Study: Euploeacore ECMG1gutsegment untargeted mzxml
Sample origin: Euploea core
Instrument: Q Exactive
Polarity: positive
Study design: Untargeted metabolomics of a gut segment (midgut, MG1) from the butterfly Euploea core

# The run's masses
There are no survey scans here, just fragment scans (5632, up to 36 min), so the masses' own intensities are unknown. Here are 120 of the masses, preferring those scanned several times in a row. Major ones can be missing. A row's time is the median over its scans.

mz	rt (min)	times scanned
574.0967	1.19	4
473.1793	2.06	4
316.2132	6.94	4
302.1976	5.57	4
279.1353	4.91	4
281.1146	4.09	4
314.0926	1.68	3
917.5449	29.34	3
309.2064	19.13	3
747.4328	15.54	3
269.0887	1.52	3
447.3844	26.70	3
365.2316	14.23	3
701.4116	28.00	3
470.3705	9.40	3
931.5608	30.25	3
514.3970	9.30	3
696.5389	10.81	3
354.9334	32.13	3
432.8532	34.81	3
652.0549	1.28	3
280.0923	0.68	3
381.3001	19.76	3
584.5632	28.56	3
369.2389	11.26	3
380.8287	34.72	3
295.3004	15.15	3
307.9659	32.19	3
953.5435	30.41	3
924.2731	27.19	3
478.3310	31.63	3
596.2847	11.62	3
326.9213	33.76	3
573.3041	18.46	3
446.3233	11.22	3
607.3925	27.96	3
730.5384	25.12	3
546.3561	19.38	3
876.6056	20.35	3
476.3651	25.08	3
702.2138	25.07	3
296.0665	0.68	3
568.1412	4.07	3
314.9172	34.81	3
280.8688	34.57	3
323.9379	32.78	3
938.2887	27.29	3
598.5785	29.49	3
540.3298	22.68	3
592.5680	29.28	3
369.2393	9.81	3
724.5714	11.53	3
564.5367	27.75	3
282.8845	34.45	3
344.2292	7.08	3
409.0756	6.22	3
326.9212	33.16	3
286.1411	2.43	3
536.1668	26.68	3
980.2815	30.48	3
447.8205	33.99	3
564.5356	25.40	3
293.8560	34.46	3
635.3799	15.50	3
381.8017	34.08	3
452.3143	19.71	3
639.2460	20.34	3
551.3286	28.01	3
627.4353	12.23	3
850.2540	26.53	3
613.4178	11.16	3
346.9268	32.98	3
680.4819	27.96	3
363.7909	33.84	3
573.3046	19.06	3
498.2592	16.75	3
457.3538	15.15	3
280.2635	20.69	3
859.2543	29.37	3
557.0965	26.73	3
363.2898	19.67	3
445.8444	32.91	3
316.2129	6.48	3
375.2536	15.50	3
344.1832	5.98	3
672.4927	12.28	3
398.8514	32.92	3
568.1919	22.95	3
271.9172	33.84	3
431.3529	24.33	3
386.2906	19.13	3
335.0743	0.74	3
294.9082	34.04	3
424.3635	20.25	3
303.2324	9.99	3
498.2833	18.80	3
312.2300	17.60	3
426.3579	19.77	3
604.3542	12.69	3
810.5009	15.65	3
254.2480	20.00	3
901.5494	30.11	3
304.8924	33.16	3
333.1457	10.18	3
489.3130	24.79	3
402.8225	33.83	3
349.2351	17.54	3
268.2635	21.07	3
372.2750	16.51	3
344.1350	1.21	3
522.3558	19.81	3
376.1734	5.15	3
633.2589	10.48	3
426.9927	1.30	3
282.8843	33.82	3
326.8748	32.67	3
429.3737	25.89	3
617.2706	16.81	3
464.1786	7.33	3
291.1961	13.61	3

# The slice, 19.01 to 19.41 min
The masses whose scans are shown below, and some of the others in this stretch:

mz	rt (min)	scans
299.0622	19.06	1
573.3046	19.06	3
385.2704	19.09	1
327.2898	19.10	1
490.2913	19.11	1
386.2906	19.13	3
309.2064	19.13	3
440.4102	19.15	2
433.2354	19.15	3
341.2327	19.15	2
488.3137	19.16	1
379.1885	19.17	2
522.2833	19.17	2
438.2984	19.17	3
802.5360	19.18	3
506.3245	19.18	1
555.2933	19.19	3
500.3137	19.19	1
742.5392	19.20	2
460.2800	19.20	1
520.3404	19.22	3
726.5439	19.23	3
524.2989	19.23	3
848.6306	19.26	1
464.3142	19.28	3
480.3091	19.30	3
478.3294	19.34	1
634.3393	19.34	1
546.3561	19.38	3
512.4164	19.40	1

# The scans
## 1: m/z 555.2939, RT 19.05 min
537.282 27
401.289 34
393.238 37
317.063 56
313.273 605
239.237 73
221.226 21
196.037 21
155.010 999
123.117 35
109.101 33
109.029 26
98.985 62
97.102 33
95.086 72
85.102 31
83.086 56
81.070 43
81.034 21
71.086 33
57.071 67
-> Likely the lipid LPI 16:0 (C25H49O12P, [M+H-H2O]+).
Peak assignments:
- m/z 317.063 C9H18O10P+
- m/z 313.273 C19H37O3+
- m/z 239.237 C16H31O+
- m/z 155.010 C3H8O5P+
- m/z 98.985 H4O4P+
- m/z 95.086 C7H11+
- m/z 83.086 C6H11+
- m/z 81.070 C6H9+
- m/z 57.071 C4H9+

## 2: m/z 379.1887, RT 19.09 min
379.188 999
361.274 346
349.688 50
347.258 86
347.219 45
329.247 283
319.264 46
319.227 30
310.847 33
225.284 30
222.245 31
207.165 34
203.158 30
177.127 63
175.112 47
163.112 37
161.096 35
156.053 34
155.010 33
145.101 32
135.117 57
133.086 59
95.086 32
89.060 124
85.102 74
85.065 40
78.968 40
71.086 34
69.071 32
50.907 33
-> Ion formula C19H32KO5+; adduct and structure open. This ion alone may not settle the call.

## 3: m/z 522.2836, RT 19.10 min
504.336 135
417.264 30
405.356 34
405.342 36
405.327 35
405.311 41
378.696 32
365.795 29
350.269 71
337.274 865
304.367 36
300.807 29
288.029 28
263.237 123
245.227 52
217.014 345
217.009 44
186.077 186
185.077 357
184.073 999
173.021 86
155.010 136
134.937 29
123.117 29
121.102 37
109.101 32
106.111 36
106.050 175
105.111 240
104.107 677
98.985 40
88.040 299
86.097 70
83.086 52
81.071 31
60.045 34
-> Tentatively the lipid LPS 18:2 (C24H44NO9P, [M+H]+).
Peak assignments:
- m/z 350.269 C21H36NO3+
- m/z 337.274 C21H37O3+
- m/z 263.237 C18H31O+
- m/z 245.227 C18H29+
- m/z 184.073 C5H15NO4P+
- m/z 173.021 C3H10O6P+
- m/z 155.010 C3H8O5P+
- m/z 106.050 C3H8NO3+
- m/z 104.107 C5H14NO+
- m/z 88.040 C3H6NO2+
- m/z 86.097 C5H12N+
- m/z 83.086 C6H11+

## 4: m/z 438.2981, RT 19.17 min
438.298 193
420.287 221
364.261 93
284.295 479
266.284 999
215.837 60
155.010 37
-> C21H44NO6P, seen as [M+H]+: LPE O-16:1. Compound class: ether lysophosphatidylethanolamine.
Peak assignments:
- m/z 438.298 precursor
- m/z 420.287 C21H43NO5P+ loss of H2O
- m/z 364.261 C18H39NO4P+ loss of C3H6O2
- m/z 284.295 C18H38NO+
- m/z 266.284 C18H36N+
- m/z 155.010 C3H8O5P+

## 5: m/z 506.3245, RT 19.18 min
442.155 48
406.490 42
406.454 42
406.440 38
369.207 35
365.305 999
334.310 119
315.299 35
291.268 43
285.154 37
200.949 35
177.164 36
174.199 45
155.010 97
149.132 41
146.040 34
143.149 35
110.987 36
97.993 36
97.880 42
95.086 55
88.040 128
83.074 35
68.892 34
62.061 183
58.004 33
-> Fragments are those of a lysophosphatidylethanolamine. Mass fits LPE 20:2, C25H48NO7P, as [M+H]+.
Peak assignments:
- m/z 365.305 C23H41O3+
- m/z 334.310 C22H40NO+
- m/z 291.268 C20H35O+
- m/z 155.010 C3H8O5P+
- m/z 149.132 C11H17+
- m/z 95.086 C7H11+
- m/z 88.040 C3H6NO2+
- m/z 62.061 C2H8NO+

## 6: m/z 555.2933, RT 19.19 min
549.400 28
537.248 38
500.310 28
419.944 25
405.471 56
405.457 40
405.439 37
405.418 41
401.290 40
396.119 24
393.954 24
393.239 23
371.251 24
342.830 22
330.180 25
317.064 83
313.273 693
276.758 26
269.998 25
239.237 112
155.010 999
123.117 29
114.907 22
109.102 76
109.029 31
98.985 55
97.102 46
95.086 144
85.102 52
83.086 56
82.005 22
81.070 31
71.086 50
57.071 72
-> Likely the lipid LPI 16:0 (C25H49O12P, [M+H-H2O]+).
Peak assignments:
- m/z 401.290 C22H41O6+
- m/z 317.064 C9H18O10P+
- m/z 313.273 C19H37O3+
- m/z 239.237 C16H31O+
- m/z 155.010 C3H8O5P+
- m/z 109.102 C8H13+
- m/z 98.985 H4O4P+
- m/z 97.102 C7H13+
- m/z 95.086 C7H11+
- m/z 85.102 C6H13+
- m/z 83.086 C6H11+
- m/z 71.086 C5H11+
- m/z 57.071 C4H9+

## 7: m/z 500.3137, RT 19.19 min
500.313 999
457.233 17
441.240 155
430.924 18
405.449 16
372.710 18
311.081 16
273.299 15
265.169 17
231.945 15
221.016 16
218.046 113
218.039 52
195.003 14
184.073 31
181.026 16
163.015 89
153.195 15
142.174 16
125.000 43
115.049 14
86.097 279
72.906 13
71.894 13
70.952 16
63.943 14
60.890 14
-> Tentatively the lipid LPC 18:3 (C26H48NO7P, [M+H-H2O]+).
Peak assignments:
- m/z 500.313 precursor
- m/z 441.240 C23H38O6P+ loss of C3H9N
- m/z 184.073 C5H15NO4P+
- m/z 181.026 C5H10O5P+
- m/z 163.015 C5H8O4P+
- m/z 125.000 C2H6O4P+
- m/z 86.097 C5H12N+

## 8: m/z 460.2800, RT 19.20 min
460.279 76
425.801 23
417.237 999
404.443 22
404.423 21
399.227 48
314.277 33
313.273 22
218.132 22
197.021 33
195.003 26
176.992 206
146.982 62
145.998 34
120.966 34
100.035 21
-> Appears at about the same time as scan 4, and together they fit one molecule, C21H44NO6P, as [M+H]+ there and [M+Na]+ here. Tentatively the lipid LPE O-16:1 (C21H44NO6P, [M+Na]+).
Peak assignments:
- m/z 460.279 precursor
- m/z 417.237 C19H39NaO6P+ loss of C2H5N
- m/z 399.227 C19H37NaO5P+ loss of C2H7NO
- m/z 176.992 C3H7NaO5P+
- m/z 146.982 C2H5NaO4P+

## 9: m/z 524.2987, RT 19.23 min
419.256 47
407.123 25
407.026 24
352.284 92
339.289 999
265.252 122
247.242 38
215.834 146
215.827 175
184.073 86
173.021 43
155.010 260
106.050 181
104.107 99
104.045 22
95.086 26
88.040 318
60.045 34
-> [M+H]+ of C24H46NO9P. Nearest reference: LPS 18:1; the fit is partial.
Peak assignments:
- m/z 419.256 C21H40O6P+
- m/z 352.284 C21H38NO3+
- m/z 339.289 C21H39O3+
- m/z 265.252 C18H33O+
- m/z 173.021 C3H10O6P+
- m/z 155.010 C3H8O5P+
- m/z 106.050 C3H8NO3+
- m/z 88.040 C3H6NO2+

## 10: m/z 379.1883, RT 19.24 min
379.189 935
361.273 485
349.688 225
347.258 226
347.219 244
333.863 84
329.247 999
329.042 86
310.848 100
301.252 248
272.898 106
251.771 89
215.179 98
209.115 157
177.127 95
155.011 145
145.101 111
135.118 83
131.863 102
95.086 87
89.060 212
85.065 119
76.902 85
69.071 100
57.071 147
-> Ion formula C19H32KO5+; adduct and structure open. This ion alone may not settle the call.

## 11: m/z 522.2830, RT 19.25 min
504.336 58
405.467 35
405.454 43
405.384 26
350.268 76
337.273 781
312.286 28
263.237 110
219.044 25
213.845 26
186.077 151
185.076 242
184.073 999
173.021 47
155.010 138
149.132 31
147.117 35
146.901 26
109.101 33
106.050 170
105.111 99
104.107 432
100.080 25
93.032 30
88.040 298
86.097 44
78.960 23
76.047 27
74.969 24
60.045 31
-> Tentatively the lipid LPS 18:2 (C24H44NO9P, [M+H]+). This spectrum alone may not be enough to confirm it.
Peak assignments:
- m/z 350.268 C21H36NO3+
- m/z 337.273 C21H37O3+
- m/z 263.237 C18H31O+
- m/z 184.073 C5H15NO4P+
- m/z 173.021 C3H10O6P+
- m/z 155.010 C3H8O5P+
- m/z 106.050 C3H8NO3+
- m/z 104.107 C5H14NO+
- m/z 88.040 C3H6NO2+
- m/z 86.097 C5H12N+

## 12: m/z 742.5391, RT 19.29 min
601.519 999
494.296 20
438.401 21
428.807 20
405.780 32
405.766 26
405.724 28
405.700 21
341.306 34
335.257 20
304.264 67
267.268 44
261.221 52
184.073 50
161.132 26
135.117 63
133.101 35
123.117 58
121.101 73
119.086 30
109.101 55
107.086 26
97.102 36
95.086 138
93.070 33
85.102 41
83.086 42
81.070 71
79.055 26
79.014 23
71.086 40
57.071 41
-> Ion formula C41H77NO8P+; adduct and structure open. Class: Glycerophospholipids.
Peak assignments:
- m/z 601.519 C39H69O4+
- m/z 304.264 C20H34NO+
- m/z 267.268 C18H35O+
- m/z 261.221 C18H29O+
- m/z 184.073 C5H15NO4P+
- m/z 135.117 C10H15+
- m/z 123.117 C9H15+
- m/z 121.101 C9H13+
- m/z 109.101 C8H13+
- m/z 95.086 C7H11+
- m/z 85.102 C6H13+
- m/z 83.086 C6H11+
- m/z 81.070 C6H9+
- m/z 57.071 C4H9+

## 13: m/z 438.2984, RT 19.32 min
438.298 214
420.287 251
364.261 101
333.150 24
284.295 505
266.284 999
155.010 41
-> C21H44NO6P, seen as [M+H]+: LPE O-16:1. Double-bond position and branching are not determined.
Peak assignments:
- m/z 438.298 precursor
- m/z 420.287 C21H43NO5P+ loss of H2O
- m/z 364.261 C18H39NO4P+ loss of C3H6O2
- m/z 284.295 C18H38NO+
- m/z 266.284 C18H36N+
- m/z 155.010 C3H8O5P+

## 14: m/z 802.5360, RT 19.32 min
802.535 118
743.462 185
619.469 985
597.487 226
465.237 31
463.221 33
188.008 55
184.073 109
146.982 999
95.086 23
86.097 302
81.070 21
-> Ion C44H78NNaO8P+, likely [M+Na]+ of C44H78NO8P; structure open. Class: Glycerophospholipids.
Peak assignments:
- m/z 802.535 precursor
- m/z 743.462 C41H69NaO8P+ loss of C3H9N
- m/z 188.008 C4H8NNaO4P+
- m/z 146.982 C2H5NaO4P+
- m/z 86.097 C5H12N+

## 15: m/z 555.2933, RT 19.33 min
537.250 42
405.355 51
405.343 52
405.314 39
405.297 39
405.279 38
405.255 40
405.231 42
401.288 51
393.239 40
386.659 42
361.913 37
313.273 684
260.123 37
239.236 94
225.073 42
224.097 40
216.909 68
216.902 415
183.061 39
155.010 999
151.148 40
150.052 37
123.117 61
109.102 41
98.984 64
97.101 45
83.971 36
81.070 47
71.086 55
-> Likely the lipid LPI 16:0 (C25H49O12P, [M+H-H2O]+).
Peak assignments:
- m/z 401.288 C22H41O6+
- m/z 313.273 C19H37O3+
- m/z 239.236 C16H31O+
- m/z 155.010 C3H8O5P+
- m/z 151.148 C11H19+
- m/z 123.117 C9H15+
- m/z 109.102 C8H13+
- m/z 98.984 H4O4P+
- m/z 97.101 C7H13+
- m/z 81.070 C6H9+
- m/z 71.086 C5H11+

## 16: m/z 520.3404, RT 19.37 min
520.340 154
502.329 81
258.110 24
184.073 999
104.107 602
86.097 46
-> Lipid: LPC 18:2 (C26H50NO7P, [M+H]+).
Peak assignments:
- m/z 520.340 precursor
- m/z 502.329 C26H49NO6P+ loss of H2O
- m/z 184.073 C5H15NO4P+
- m/z 104.107 C5H14NO+
- m/z 86.097 C5H12N+

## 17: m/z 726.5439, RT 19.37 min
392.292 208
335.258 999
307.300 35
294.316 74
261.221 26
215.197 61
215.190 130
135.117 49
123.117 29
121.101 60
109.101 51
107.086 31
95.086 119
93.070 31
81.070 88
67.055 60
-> Ion formula C41H77NO7P+; adduct and structure open. Class: Glycerophospholipids.
Peak assignments:
- m/z 392.292 C20H43NO4P+
- m/z 335.258 C21H35O3+
- m/z 294.316 C20H40N+
- m/z 135.117 C10H15+
- m/z 121.101 C9H13+
- m/z 109.101 C8H13+
- m/z 95.086 C7H11+
- m/z 81.070 C6H9+
- m/z 67.055 C5H7+

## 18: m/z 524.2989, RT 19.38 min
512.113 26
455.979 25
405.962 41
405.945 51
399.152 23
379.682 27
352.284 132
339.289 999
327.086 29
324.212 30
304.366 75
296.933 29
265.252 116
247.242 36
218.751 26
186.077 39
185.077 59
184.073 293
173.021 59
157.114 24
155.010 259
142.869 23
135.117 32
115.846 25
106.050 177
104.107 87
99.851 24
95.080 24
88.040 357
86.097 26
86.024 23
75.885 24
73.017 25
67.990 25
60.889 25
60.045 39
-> Ion C24H47NO9P+, likely [M+H]+ of C24H46NO9P; structure open. Class: Glycerophospholipids.
Peak assignments:
- m/z 352.284 C21H38NO3+
- m/z 339.289 C21H39O3+
- m/z 265.252 C18H33O+
- m/z 184.073 C5H15NO4P+
- m/z 173.021 C3H10O6P+
- m/z 155.010 C3H8O5P+
- m/z 106.050 C3H8NO3+
- m/z 104.107 C5H14NO+
- m/z 88.040 C3H6NO2+

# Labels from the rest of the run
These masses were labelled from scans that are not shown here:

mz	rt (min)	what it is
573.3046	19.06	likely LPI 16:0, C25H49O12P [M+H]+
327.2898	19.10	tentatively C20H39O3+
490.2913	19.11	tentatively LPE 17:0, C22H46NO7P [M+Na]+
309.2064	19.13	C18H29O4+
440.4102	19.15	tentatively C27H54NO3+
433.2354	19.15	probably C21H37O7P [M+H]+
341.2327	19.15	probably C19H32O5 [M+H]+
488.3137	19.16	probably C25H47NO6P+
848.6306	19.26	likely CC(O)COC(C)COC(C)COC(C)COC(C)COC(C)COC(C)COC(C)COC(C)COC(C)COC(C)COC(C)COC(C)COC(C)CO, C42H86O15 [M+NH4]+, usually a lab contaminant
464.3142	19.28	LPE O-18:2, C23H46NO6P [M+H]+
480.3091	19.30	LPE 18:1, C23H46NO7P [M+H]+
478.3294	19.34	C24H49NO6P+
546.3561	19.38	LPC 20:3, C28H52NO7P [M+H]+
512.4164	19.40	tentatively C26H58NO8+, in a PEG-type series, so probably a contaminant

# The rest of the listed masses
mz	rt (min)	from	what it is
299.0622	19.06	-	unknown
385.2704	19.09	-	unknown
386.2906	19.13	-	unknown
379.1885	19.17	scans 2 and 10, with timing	probably [M+K]+ of the molecule that gives 341.2327 (C19H32O5)
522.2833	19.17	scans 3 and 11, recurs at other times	tentatively LPS 18:2, C24H44NO9P [M+H]+ (perhaps background, or a peak's tail)
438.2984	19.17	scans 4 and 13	putatively LPE O-16:1, C21H44NO6P [M+H]+
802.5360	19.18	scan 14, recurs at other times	probably C44H78NO8P [M+Na]+ (perhaps background, or a peak's tail)
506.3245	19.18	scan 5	LPE 20:2, C25H48NO7P [M+H]+
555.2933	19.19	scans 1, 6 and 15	likely LPI 16:0, C25H49O12P [M+H-H2O]+
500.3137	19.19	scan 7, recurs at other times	tentatively LPC 18:3, C26H48NO7P [M+H-H2O]+ (perhaps background, or a peak's tail)
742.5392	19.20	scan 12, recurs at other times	C41H77NO8P+ (perhaps background, or a peak's tail)
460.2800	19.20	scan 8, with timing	probably [M+Na]+ of the molecule that gives 438.2984 (putatively LPE O-16:1)
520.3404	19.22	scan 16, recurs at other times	LPC 18:2, C26H50NO7P [M+H]+ (perhaps background, or a peak's tail)
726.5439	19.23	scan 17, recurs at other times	C41H77NO7P+ (perhaps background, or a peak's tail)
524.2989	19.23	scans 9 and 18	tentatively LPS 18:1 or an isomer, C24H46NO9P [M+H]+
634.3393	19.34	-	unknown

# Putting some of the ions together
- At 19.15 min, 2 masses probably come from one molecule, C19H32O5: 341.2327 [M+H]+ and 379.1885 [M+K]+.
- At 19.17 min, 2 masses probably come from one molecule, putatively LPE O-16:1 (C21H44NO6P): 438.2984 [M+H]+ and 460.2800 [M+Na]+.